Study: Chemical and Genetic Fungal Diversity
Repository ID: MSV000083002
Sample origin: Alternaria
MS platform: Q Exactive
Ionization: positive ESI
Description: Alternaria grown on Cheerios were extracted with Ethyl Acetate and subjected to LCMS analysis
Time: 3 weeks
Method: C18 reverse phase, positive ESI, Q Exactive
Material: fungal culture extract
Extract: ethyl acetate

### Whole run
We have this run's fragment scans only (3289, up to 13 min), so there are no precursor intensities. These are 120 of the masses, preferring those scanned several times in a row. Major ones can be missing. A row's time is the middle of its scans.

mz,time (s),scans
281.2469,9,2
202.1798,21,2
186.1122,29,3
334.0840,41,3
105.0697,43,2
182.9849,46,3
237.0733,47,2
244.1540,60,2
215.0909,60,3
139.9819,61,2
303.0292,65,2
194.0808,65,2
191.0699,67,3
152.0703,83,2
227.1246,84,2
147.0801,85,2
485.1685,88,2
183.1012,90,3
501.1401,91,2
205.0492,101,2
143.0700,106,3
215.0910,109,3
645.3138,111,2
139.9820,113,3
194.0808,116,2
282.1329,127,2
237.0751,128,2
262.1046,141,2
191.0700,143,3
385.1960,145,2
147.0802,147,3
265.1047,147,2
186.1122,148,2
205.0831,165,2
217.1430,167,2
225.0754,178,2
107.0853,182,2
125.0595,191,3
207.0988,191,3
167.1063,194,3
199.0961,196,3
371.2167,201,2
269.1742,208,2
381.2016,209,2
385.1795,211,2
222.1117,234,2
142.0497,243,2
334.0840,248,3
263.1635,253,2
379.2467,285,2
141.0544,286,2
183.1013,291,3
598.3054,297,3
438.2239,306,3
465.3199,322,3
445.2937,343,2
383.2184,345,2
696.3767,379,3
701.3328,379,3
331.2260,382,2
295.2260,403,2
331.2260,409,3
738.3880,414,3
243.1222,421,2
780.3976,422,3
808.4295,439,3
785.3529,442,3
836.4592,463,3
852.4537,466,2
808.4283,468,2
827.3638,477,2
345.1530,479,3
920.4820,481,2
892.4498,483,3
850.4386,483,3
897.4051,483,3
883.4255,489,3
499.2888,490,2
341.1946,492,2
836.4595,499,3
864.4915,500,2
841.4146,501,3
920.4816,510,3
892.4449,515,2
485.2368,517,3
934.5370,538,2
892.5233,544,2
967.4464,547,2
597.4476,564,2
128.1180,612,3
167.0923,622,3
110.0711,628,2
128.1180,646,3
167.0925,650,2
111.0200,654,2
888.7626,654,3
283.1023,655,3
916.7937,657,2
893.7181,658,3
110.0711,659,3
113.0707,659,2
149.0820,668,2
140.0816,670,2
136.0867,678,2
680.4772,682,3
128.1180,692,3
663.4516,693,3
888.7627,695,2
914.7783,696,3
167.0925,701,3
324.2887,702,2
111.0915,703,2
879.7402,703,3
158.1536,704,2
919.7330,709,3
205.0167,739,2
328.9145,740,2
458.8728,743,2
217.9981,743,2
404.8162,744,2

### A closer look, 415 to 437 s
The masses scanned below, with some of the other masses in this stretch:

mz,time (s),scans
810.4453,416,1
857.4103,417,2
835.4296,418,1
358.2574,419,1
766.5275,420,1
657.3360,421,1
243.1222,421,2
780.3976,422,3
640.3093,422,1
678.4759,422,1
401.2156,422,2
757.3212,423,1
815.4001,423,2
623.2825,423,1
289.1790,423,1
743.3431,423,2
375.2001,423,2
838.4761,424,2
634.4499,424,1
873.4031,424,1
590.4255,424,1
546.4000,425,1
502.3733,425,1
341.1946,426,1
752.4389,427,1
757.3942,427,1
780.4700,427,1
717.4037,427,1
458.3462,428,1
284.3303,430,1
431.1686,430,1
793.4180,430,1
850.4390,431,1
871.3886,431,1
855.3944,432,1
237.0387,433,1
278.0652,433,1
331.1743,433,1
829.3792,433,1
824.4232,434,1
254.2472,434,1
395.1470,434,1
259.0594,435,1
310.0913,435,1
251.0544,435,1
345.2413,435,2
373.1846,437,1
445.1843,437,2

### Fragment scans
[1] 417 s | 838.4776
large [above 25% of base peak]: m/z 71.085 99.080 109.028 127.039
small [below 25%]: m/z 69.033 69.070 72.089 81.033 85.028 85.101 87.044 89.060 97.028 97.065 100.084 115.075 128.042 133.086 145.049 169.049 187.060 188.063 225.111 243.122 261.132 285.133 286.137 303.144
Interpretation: C40H72NO17+; most likely C40H68O17 as [M+NH4]+. No structure assigned.
Fragment ions: m/z 285.133 C14H21O6+ | m/z 261.132 C12H21O6+ | m/z 243.122 C12H19O5+ | m/z 187.060 C8H11O5+ | m/z 169.049 C8H9O4+ | m/z 145.049 C6H9O4+ | m/z 133.086 C6H13O3+ | m/z 127.039 C6H7O3+ | m/z 115.075 C6H11O2+ | m/z 109.028 C6H5O2+ | m/z 99.080 C6H11O+ | m/z 97.065 C6H9O+ | m/z 97.028 C5H5O2+ | m/z 89.060 C4H9O2+ | m/z 87.044 C4H7O2+ | m/z 85.028 C4H5O2+ | m/z 81.033 C5H5O+ | m/z 71.085 C5H11+ | m/z 69.070 C5H9+ | m/z 69.033 C4H5O+

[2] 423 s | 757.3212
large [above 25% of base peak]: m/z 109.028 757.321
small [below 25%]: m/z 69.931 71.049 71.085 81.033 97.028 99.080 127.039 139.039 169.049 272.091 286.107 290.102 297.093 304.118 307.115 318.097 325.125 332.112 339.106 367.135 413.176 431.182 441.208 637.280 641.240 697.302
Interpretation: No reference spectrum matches. No confident formula. Losses from the precursor: C2H4O2 to 697.302. Fragments with one fitting formula: 169.049 C8H9O4+, 139.039 C7H7O3+, 127.039 C6H7O3+, 109.028 C6H5O2+, 99.080 C6H11O+, 97.028 C5H5O2+, 81.033 C5H5O+, 71.085 C5H11+, 71.049 C4H7O+.

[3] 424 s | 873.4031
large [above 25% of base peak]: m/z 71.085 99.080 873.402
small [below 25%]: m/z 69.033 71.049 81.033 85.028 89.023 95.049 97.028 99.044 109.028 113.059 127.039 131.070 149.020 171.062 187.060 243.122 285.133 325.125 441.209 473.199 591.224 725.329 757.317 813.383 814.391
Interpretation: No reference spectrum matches. No confident formula. Losses from the precursor: C2H4O2 to 813.383. Fragments with one fitting formula: 131.070 C6H11O3+, 127.039 C6H7O3+, 113.059 C6H9O2+, 109.028 C6H5O2+, 99.080 C6H11O+, 99.044 C5H7O2+, 97.028 C5H5O2+, 95.049 C6H7O+, 89.023 C3H5O3+, 85.028 C4H5O2+, 81.033 C5H5O+, 71.085 C5H11+, 71.049 C4H7O+, 69.033 C4H5O+.

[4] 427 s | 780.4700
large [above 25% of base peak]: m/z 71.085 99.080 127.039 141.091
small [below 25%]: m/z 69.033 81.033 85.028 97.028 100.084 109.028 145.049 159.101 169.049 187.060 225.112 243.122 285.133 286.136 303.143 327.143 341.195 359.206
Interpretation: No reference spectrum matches. No confident formula. Fragments with one fitting formula: 141.091 C8H13O2+, 127.039 C6H7O3+, 109.028 C6H5O2+, 99.080 C6H11O+, 97.028 C5H5O2+, 81.033 C5H5O+, 71.085 C5H11+.

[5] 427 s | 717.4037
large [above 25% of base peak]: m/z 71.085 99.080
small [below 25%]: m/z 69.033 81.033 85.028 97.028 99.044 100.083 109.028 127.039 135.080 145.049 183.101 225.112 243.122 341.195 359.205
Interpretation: Tentative composition C36H61O14+.
Fragment ions: m/z 341.195 C18H29O6+ | m/z 243.122 C12H19O5+ | m/z 127.039 C6H7O3+ | m/z 109.028 C6H5O2+ | m/z 99.080 C6H11O+ | m/z 97.028 C5H5O2+ | m/z 81.033 C5H5O+ | m/z 71.085 C5H11+ | m/z 69.033 C4H5O+

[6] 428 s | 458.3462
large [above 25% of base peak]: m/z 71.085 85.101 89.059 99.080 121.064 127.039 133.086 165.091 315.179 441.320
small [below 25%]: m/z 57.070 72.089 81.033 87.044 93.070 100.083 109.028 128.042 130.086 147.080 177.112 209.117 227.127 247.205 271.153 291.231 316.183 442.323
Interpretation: Tentatively CCCCCCC(C)(C)c1ccc(OCCOCCOCCOCCOCCO)cc1 or a related isomer (C25H44O6, [M+NH4]+).
Fragment ions: m/z 441.320 C25H45O6+ (NH3 lost) | m/z 315.179 C16H27O6+ | m/z 271.153 C14H23O5+ | m/z 247.205 C17H27O+ | m/z 227.127 C12H19O4+ | m/z 209.117 C12H17O3+ | m/z 165.091 C10H13O2+ | m/z 147.080 C10H11O+ | m/z 127.039 C6H7O3+ | m/z 121.064 C8H9O+ | m/z 109.028 C6H5O2+ | m/z 99.080 C6H11O+ | m/z 93.070 C7H9+ | m/z 87.044 C4H7O2+ | m/z 85.101 C6H13+ | m/z 81.033 C5H5O+ | m/z 71.085 C5H11+ | m/z 57.070 C4H9+

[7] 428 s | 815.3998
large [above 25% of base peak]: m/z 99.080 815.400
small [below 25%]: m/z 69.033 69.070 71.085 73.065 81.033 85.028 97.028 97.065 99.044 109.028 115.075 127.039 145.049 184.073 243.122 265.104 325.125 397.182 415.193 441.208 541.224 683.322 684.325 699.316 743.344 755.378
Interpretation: Tentative composition C38H64NaO17+. This ion alone may not settle the call.
Fragment ions: m/z 815.400 precursor | m/z 699.316 C32H52NaO15+ | m/z 683.322 C32H52NaO14+ | m/z 541.224 C24H38NaO12+ | m/z 441.208 C20H34NaO9+ | m/z 415.193 C18H32NaO9+ | m/z 397.182 C18H30NaO8+ | m/z 325.125 C14H22NaO7+ | m/z 265.104 C12H18NaO5+ | m/z 243.122 C12H19O5+ | m/z 145.049 C6H9O4+ | m/z 127.039 C6H7O3+ | m/z 115.075 C6H11O2+ | m/z 109.028 C6H5O2+ | m/z 99.080 C6H11O+ | m/z 99.044 C5H7O2+ | m/z 97.065 C6H9O+ | m/z 97.028 C5H5O2+ | m/z 85.028 C4H5O2+ | m/z 81.033 C5H5O+ | m/z 73.065 C4H9O+ | m/z 71.085 C5H11+ | m/z 69.070 C5H9+ | m/z 69.033 C4H5O+

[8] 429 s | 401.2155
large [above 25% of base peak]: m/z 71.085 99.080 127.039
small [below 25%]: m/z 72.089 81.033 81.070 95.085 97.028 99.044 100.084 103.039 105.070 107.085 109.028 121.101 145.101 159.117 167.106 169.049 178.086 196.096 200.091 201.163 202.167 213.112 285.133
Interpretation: C20H33O8+; most likely C20H32O8 as [M+H]+. No structure assigned.
Fragment ions: m/z 285.133 C14H21O6+ | m/z 213.112 C11H17O4+ | m/z 201.163 C15H21+ | m/z 169.049 C8H9O4+ | m/z 167.106 C10H15O2+ | m/z 145.101 C11H13+ | m/z 127.039 C6H7O3+ | m/z 109.028 C6H5O2+ | m/z 107.085 C8H11+ | m/z 103.039 C4H7O3+ | m/z 99.080 C6H11O+ | m/z 81.033 C5H5O+ | m/z 71.085 C5H11+

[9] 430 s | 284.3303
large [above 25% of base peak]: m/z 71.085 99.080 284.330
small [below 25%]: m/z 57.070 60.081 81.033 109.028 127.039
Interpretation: C19H42N+; most likely C19H42N as [M]+. No structure assigned.

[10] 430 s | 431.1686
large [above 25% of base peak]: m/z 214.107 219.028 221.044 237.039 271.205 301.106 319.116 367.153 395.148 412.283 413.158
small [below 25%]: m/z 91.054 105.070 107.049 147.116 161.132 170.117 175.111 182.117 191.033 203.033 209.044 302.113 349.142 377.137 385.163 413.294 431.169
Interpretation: Tentative composition C23H27O8+.
Fragment ions: m/z 431.169 precursor | m/z 413.158 C23H25O7+ (H2O lost) | m/z 395.148 C23H23O6+ (2 H2O lost) | m/z 385.163 C22H25O6+ (CH2O2 lost) | m/z 377.137 C23H21O5+ (3 H2O lost) | m/z 367.153 C22H23O5+ (CH2O2 + H2O lost) | m/z 349.142 C22H21O4+ | m/z 319.116 C17H19O6+ | m/z 301.106 C17H17O5+ | m/z 237.039 C11H9O6+ | m/z 221.044 C11H9O5+ | m/z 219.028 C11H7O5+ | m/z 209.044 C10H9O5+ | m/z 203.033 C11H7O4+ | m/z 191.033 C10H7O4+ | m/z 175.111 C12H15O+ | m/z 161.132 C12H17+ | m/z 147.116 C11H15+ | m/z 107.049 C7H7O+ | m/z 105.070 C8H9+ | m/z 91.054 C7H7+

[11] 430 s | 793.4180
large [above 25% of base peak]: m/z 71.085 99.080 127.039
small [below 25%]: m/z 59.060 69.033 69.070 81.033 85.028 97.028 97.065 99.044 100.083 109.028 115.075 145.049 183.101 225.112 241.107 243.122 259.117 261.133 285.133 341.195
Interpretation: Tentative composition C38H65O17+. This ion alone may not settle the call.
Fragment ions: m/z 285.133 C14H21O6+ | m/z 261.133 C12H21O6+ | m/z 243.122 C12H19O5+ | m/z 145.049 C6H9O4+ | m/z 127.039 C6H7O3+ | m/z 115.075 C6H11O2+ | m/z 109.028 C6H5O2+ | m/z 99.080 C6H11O+ | m/z 97.065 C6H9O+ | m/z 97.028 C5H5O2+ | m/z 85.028 C4H5O2+ | m/z 81.033 C5H5O+ | m/z 71.085 C5H11+ | m/z 69.070 C5H9+ | m/z 69.033 C4H5O+

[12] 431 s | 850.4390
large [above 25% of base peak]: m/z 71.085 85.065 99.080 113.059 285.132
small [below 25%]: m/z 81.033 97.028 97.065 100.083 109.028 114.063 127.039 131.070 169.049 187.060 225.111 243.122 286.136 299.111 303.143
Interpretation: Tentative composition C40H68NO18+. This ion alone may not settle the call.
Fragment ions: m/z 285.132 C14H21O6+ | m/z 127.039 C6H7O3+ | m/z 113.059 C6H9O2+ | m/z 109.028 C6H5O2+ | m/z 99.080 C6H11O+ | m/z 97.028 C5H5O2+ | m/z 85.065 C5H9O+ | m/z 81.033 C5H5O+ | m/z 71.085 C5H11+

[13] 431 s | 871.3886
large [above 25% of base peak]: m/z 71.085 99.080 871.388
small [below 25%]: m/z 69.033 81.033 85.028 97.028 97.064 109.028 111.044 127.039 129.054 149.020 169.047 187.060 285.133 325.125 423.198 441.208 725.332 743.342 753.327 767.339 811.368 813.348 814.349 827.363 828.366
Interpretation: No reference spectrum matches. No confident formula. Losses from the precursor: C2H4O2 to 811.368, C6H10O4 to 725.332. Fragments with one fitting formula: 129.054 C6H9O3+, 127.039 C6H7O3+, 111.044 C6H7O2+, 109.028 C6H5O2+, 99.080 C6H11O+, 97.064 C6H9O+, 97.028 C5H5O2+, 85.028 C4H5O2+, 81.033 C5H5O+, 71.085 C5H11+, 69.033 C4H5O+.

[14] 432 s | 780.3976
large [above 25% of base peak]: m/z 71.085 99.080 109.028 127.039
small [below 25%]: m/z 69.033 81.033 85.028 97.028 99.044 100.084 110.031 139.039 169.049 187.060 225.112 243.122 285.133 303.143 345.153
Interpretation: Tentative composition C36H62NO17+.
Fragment ions: m/z 285.133 C14H21O6+ | m/z 243.122 C12H19O5+ | m/z 187.060 C8H11O5+ | m/z 169.049 C8H9O4+ | m/z 139.039 C7H7O3+ | m/z 127.039 C6H7O3+ | m/z 109.028 C6H5O2+ | m/z 99.080 C6H11O+ | m/z 97.028 C5H5O2+ | m/z 81.033 C5H5O+ | m/z 71.085 C5H11+

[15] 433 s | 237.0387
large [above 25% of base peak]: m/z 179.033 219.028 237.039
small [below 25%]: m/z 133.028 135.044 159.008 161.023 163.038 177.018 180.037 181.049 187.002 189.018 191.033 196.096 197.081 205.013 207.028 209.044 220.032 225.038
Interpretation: Composition C11H9O6+; not identified further.
Fragment ions: m/z 237.039 precursor | m/z 219.028 C11H7O5+ (H2O lost) | m/z 209.044 C10H9O5+ (CO lost) | m/z 207.028 C10H7O5+ (CH2O lost) | m/z 191.033 C10H7O4+ (CH2O2 lost) | m/z 179.033 C9H7O4+ (C2H2O2 lost) | m/z 163.038 C9H7O3+ (C2H2O3 lost) | m/z 161.023 C9H5O3+ (C2H4O3 lost) | m/z 133.028 C8H5O2+

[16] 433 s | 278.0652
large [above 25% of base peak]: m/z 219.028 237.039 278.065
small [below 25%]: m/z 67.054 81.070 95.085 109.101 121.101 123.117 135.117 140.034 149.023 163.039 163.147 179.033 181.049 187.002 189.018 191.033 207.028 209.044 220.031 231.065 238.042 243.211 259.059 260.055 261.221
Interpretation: Tentative composition C13H12NO6+.
Fragment ions: m/z 278.065 precursor | m/z 260.055 C13H10NO5+ (H2O lost) | m/z 237.039 C11H9O6+ (C2H3N lost) | m/z 219.028 C11H7O5+ (C2H5NO lost) | m/z 209.044 C10H9O5+ (C3H3NO lost) | m/z 191.033 C10H7O4+ (C3H5NO2 lost) | m/z 179.033 C9H7O4+ (C4H5NO2 lost) | m/z 149.023 C8H5O3+ | m/z 140.034 C6H6NO3+ | m/z 67.054 C5H7+

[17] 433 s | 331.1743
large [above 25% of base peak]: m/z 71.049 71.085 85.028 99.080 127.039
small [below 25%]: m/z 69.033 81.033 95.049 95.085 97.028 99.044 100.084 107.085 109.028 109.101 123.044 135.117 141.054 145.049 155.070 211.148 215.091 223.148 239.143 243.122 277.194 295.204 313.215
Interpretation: Composition C16H27O7+; not identified further.
Fragment ions: m/z 243.122 C12H19O5+ (C4H8O2 lost) | m/z 215.091 C10H15O5+ | m/z 155.070 C8H11O3+ | m/z 141.054 C7H9O3+ | m/z 127.039 C6H7O3+ | m/z 109.101 C8H13+ | m/z 109.028 C6H5O2+ | m/z 99.080 C6H11O+ | m/z 99.044 C5H7O2+ | m/z 97.028 C5H5O2+ | m/z 85.028 C4H5O2+ | m/z 81.033 C5H5O+ | m/z 71.085 C5H11+ | m/z 71.049 C4H7O+ | m/z 69.033 C4H5O+

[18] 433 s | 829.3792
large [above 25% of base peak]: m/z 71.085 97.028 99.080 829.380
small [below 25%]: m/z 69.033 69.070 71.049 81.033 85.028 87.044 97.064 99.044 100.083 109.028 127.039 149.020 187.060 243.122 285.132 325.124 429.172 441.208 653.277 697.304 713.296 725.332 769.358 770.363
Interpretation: Tentative composition C38H62NaO18+.
Fragment ions: m/z 829.380 precursor | m/z 769.358 C36H58NaO16+ (C2H4O2 lost) | m/z 725.332 C34H54NaO15+ | m/z 713.296 C32H50NaO16+ | m/z 697.304 C32H50NaO15+ | m/z 653.277 C30H46NaO14+ | m/z 441.208 C20H34NaO9+ | m/z 429.172 C18H30NaO10+ | m/z 325.124 C14H22NaO7+ | m/z 285.132 C14H21O6+ | m/z 187.060 C8H11O5+ | m/z 149.020 C6H6NaO3+ | m/z 127.039 C6H7O3+ | m/z 109.028 C6H5O2+ | m/z 99.080 C6H11O+ | m/z 99.044 C5H7O2+ | m/z 97.064 C6H9O+ | m/z 97.028 C5H5O2+ | m/z 87.044 C4H7O2+ | m/z 85.028 C4H5O2+ | m/z 81.033 C5H5O+ | m/z 71.085 C5H11+ | m/z 71.049 C4H7O+ | m/z 69.070 C5H9+ | m/z 69.033 C4H5O+

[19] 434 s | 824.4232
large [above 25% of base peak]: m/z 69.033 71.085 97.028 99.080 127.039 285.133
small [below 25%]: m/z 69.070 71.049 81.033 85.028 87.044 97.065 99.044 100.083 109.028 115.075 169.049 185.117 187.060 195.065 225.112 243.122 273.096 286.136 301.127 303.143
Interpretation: Tentative composition C38H66NO18+.
Fragment ions: m/z 303.143 C14H23O7+ | m/z 285.133 C14H21O6+ | m/z 273.096 C12H17O7+ | m/z 243.122 C12H19O5+ | m/z 187.060 C8H11O5+ | m/z 127.039 C6H7O3+ | m/z 109.028 C6H5O2+ | m/z 99.080 C6H11O+ | m/z 97.065 C6H9O+ | m/z 97.028 C5H5O2+ | m/z 81.033 C5H5O+ | m/z 71.085 C5H11+ | m/z 71.049 C4H7O+ | m/z 69.033 C4H5O+

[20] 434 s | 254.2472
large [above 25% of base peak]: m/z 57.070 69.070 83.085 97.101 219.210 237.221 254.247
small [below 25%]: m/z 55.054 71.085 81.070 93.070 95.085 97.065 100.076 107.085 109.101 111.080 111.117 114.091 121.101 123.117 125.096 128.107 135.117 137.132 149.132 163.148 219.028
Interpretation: C16H32NO+; most likely C16H31NO as [M+H]+. No structure assigned. Likely class: Fatty Acyls.
Fragment ions: m/z 254.247 precursor | m/z 237.221 C16H29O+ (NH3 lost) | m/z 219.210 C16H27+ (H2O + NH3 lost) | m/z 137.132 C10H17+ | m/z 135.117 C10H15+ | m/z 128.107 C7H14NO+ | m/z 125.096 C8H13O+ | m/z 123.117 C9H15+ | m/z 121.101 C9H13+ | m/z 114.091 C6H12NO+ | m/z 111.117 C8H15+ | m/z 111.080 C7H11O+ | m/z 109.101 C8H13+ | m/z 107.085 C8H11+ | m/z 100.076 C5H10NO+ | m/z 97.101 C7H13+ | m/z 97.065 C6H9O+ | m/z 95.085 C7H11+ | m/z 93.070 C7H9+ | m/z 83.085 C6H11+ | m/z 81.070 C6H9+ | m/z 71.085 C5H11+ | m/z 69.070 C5H9+ | m/z 57.070 C4H9+ | m/z 55.054 C4H7+

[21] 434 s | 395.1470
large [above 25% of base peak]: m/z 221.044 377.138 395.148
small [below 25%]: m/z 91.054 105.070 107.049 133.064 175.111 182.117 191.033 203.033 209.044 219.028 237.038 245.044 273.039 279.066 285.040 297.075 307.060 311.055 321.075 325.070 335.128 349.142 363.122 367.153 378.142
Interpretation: Tentative composition C23H23O6+. This ion alone may not settle the call.
Fragment ions: m/z 395.148 precursor | m/z 377.138 C23H21O5+ (H2O lost) | m/z 367.153 C22H23O5+ (CO lost) | m/z 363.122 C22H19O5+ (CH4O lost) | m/z 349.142 C22H21O4+ (CH2O2 lost) | m/z 335.128 C21H19O4+ (C2H4O2 lost) | m/z 325.070 C18H13O6+ (C5H10 lost) | m/z 321.075 C19H13O5+ (C4H10O lost) | m/z 311.055 C17H11O6+ (C6H12 lost) | m/z 307.060 C18H11O5+ (C5H12O lost) | m/z 297.075 C17H13O5+ (C6H10O lost) | m/z 285.040 C15H9O6+ | m/z 279.066 C17H11O4+ | m/z 273.039 C14H9O6+ | m/z 245.044 C13H9O5+ | m/z 221.044 C11H9O5+ | m/z 219.028 C11H7O5+ | m/z 209.044 C10H9O5+ | m/z 203.033 C11H7O4+ | m/z 191.033 C10H7O4+ | m/z 175.111 C12H15O+ | m/z 133.064 C9H9O+ | m/z 107.049 C7H7O+ | m/z 105.070 C8H9+ | m/z 91.054 C7H7+

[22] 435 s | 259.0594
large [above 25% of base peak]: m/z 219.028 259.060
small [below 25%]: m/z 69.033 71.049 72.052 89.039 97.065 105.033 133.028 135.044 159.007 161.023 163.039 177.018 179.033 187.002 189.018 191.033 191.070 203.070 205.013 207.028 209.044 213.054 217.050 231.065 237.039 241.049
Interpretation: C14H11O5+; most likely C14H10O5 as [M+H]+. No structure assigned.
Possible structures for C14H10O5 [M+H]+ (probability): Norrubrofusarin, Cc1cc(O)c2c(O)c3c(O)cc(=O)cc3cc2o1: 10% | 2-ethenyl-3,7-dihydroxy-6-prop-2-enoylchromen-4-one, C=CC(=O)c1cc2c(=O)c(O)c(C=C)oc2cc1O: 4% | 1,6,7-trihydroxy-3-methylbenzo[f]chromen-9-one, Cc1cc(O)c2c(cc(O)c3c(O)cc(=O)cc32)o1: 3% | Cc1cc(=O)c2c(O)c3c(cc2o1)OCC(=O)C=C3: 3% | Cc1cc(=O)c2c(O)cc3cc(O)cc(O)c3c2o1 (in silico): 3% | other: 77%
Fragment ions: m/z 259.060 precursor | m/z 231.065 C13H11O4+ (CO lost) | m/z 219.028 C11H7O5+ (C3H4 lost) | m/z 209.044 C10H9O5+ (C4H2 lost) | m/z 207.028 C10H7O5+ (C4H4 lost) | m/z 191.033 C10H7O4+ (C4H4O lost) | m/z 179.033 C9H7O4+ (C5H4O lost) | m/z 177.018 C9H5O4+ (C5H6O lost) | m/z 163.039 C9H7O3+ (C5H4O2 lost) | m/z 161.023 C9H5O3+ (C5H6O2 lost) | m/z 133.028 C8H5O2+ | m/z 69.033 C4H5O+

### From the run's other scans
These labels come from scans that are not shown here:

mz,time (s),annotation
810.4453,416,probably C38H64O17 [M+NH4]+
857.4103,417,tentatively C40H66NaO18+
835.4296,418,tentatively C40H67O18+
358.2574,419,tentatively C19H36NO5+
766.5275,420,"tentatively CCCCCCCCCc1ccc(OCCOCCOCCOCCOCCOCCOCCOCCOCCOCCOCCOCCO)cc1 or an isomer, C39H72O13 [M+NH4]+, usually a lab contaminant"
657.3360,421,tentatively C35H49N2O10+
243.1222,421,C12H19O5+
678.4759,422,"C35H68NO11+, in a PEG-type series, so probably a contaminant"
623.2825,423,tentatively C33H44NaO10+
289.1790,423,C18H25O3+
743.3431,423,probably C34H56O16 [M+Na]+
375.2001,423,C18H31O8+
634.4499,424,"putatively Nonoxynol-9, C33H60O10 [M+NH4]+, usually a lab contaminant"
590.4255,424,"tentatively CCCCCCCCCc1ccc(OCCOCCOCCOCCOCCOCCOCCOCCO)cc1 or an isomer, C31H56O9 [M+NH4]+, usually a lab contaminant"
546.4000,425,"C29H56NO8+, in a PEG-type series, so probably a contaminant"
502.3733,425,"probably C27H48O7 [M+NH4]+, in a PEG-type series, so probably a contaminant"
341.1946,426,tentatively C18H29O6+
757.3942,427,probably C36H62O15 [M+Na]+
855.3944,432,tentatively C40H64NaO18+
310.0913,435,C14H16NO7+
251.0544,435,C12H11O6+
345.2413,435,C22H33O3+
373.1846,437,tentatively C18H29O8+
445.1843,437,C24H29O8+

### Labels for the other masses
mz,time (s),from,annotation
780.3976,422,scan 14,tentatively C36H62NO17+
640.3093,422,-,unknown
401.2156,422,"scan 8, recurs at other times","probably C20H32O8 [M+H]+ (perhaps background, or a peak's tail)"
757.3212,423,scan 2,unknown
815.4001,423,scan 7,tentatively C38H64NaO17+
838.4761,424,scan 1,probably C40H68O17 [M+NH4]+
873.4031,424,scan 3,unknown
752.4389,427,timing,probably [M+NH4]+ of the molecule that gives 757.3942 (C36H62O15)
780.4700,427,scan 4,unknown
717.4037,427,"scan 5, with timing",probably [M+H-H2O]+ of the molecule that gives 757.3942 (C36H62O15)
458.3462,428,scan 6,"tentatively CCCCCCC(C)(C)c1ccc(OCCOCCOCCOCCOCCO)cc1 or an isomer, C25H44O6 [M+NH4]+, usually a lab contaminant"
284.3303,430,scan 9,probably C19H42N [M]+
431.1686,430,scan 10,tentatively C23H27O8+
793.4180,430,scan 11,tentatively C38H65O17+
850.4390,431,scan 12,tentatively C40H68NO18+
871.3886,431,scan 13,unknown
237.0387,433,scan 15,C11H9O6+
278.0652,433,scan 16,tentatively C13H12NO6+
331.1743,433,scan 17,C16H27O7+
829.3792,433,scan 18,tentatively C38H62NaO18+
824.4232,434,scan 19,tentatively C38H66NO18+
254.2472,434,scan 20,probably C16H31NO [M+H]+
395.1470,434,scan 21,tentatively C23H23O6+
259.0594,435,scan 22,probably C14H10O5 [M+H]+

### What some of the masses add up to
- At 427 s, 3 masses probably come from one molecule, C36H62O15: 757.3942 [M+Na]+, 752.4389 [M+NH4]+ and 717.4037 [M+H-H2O]+.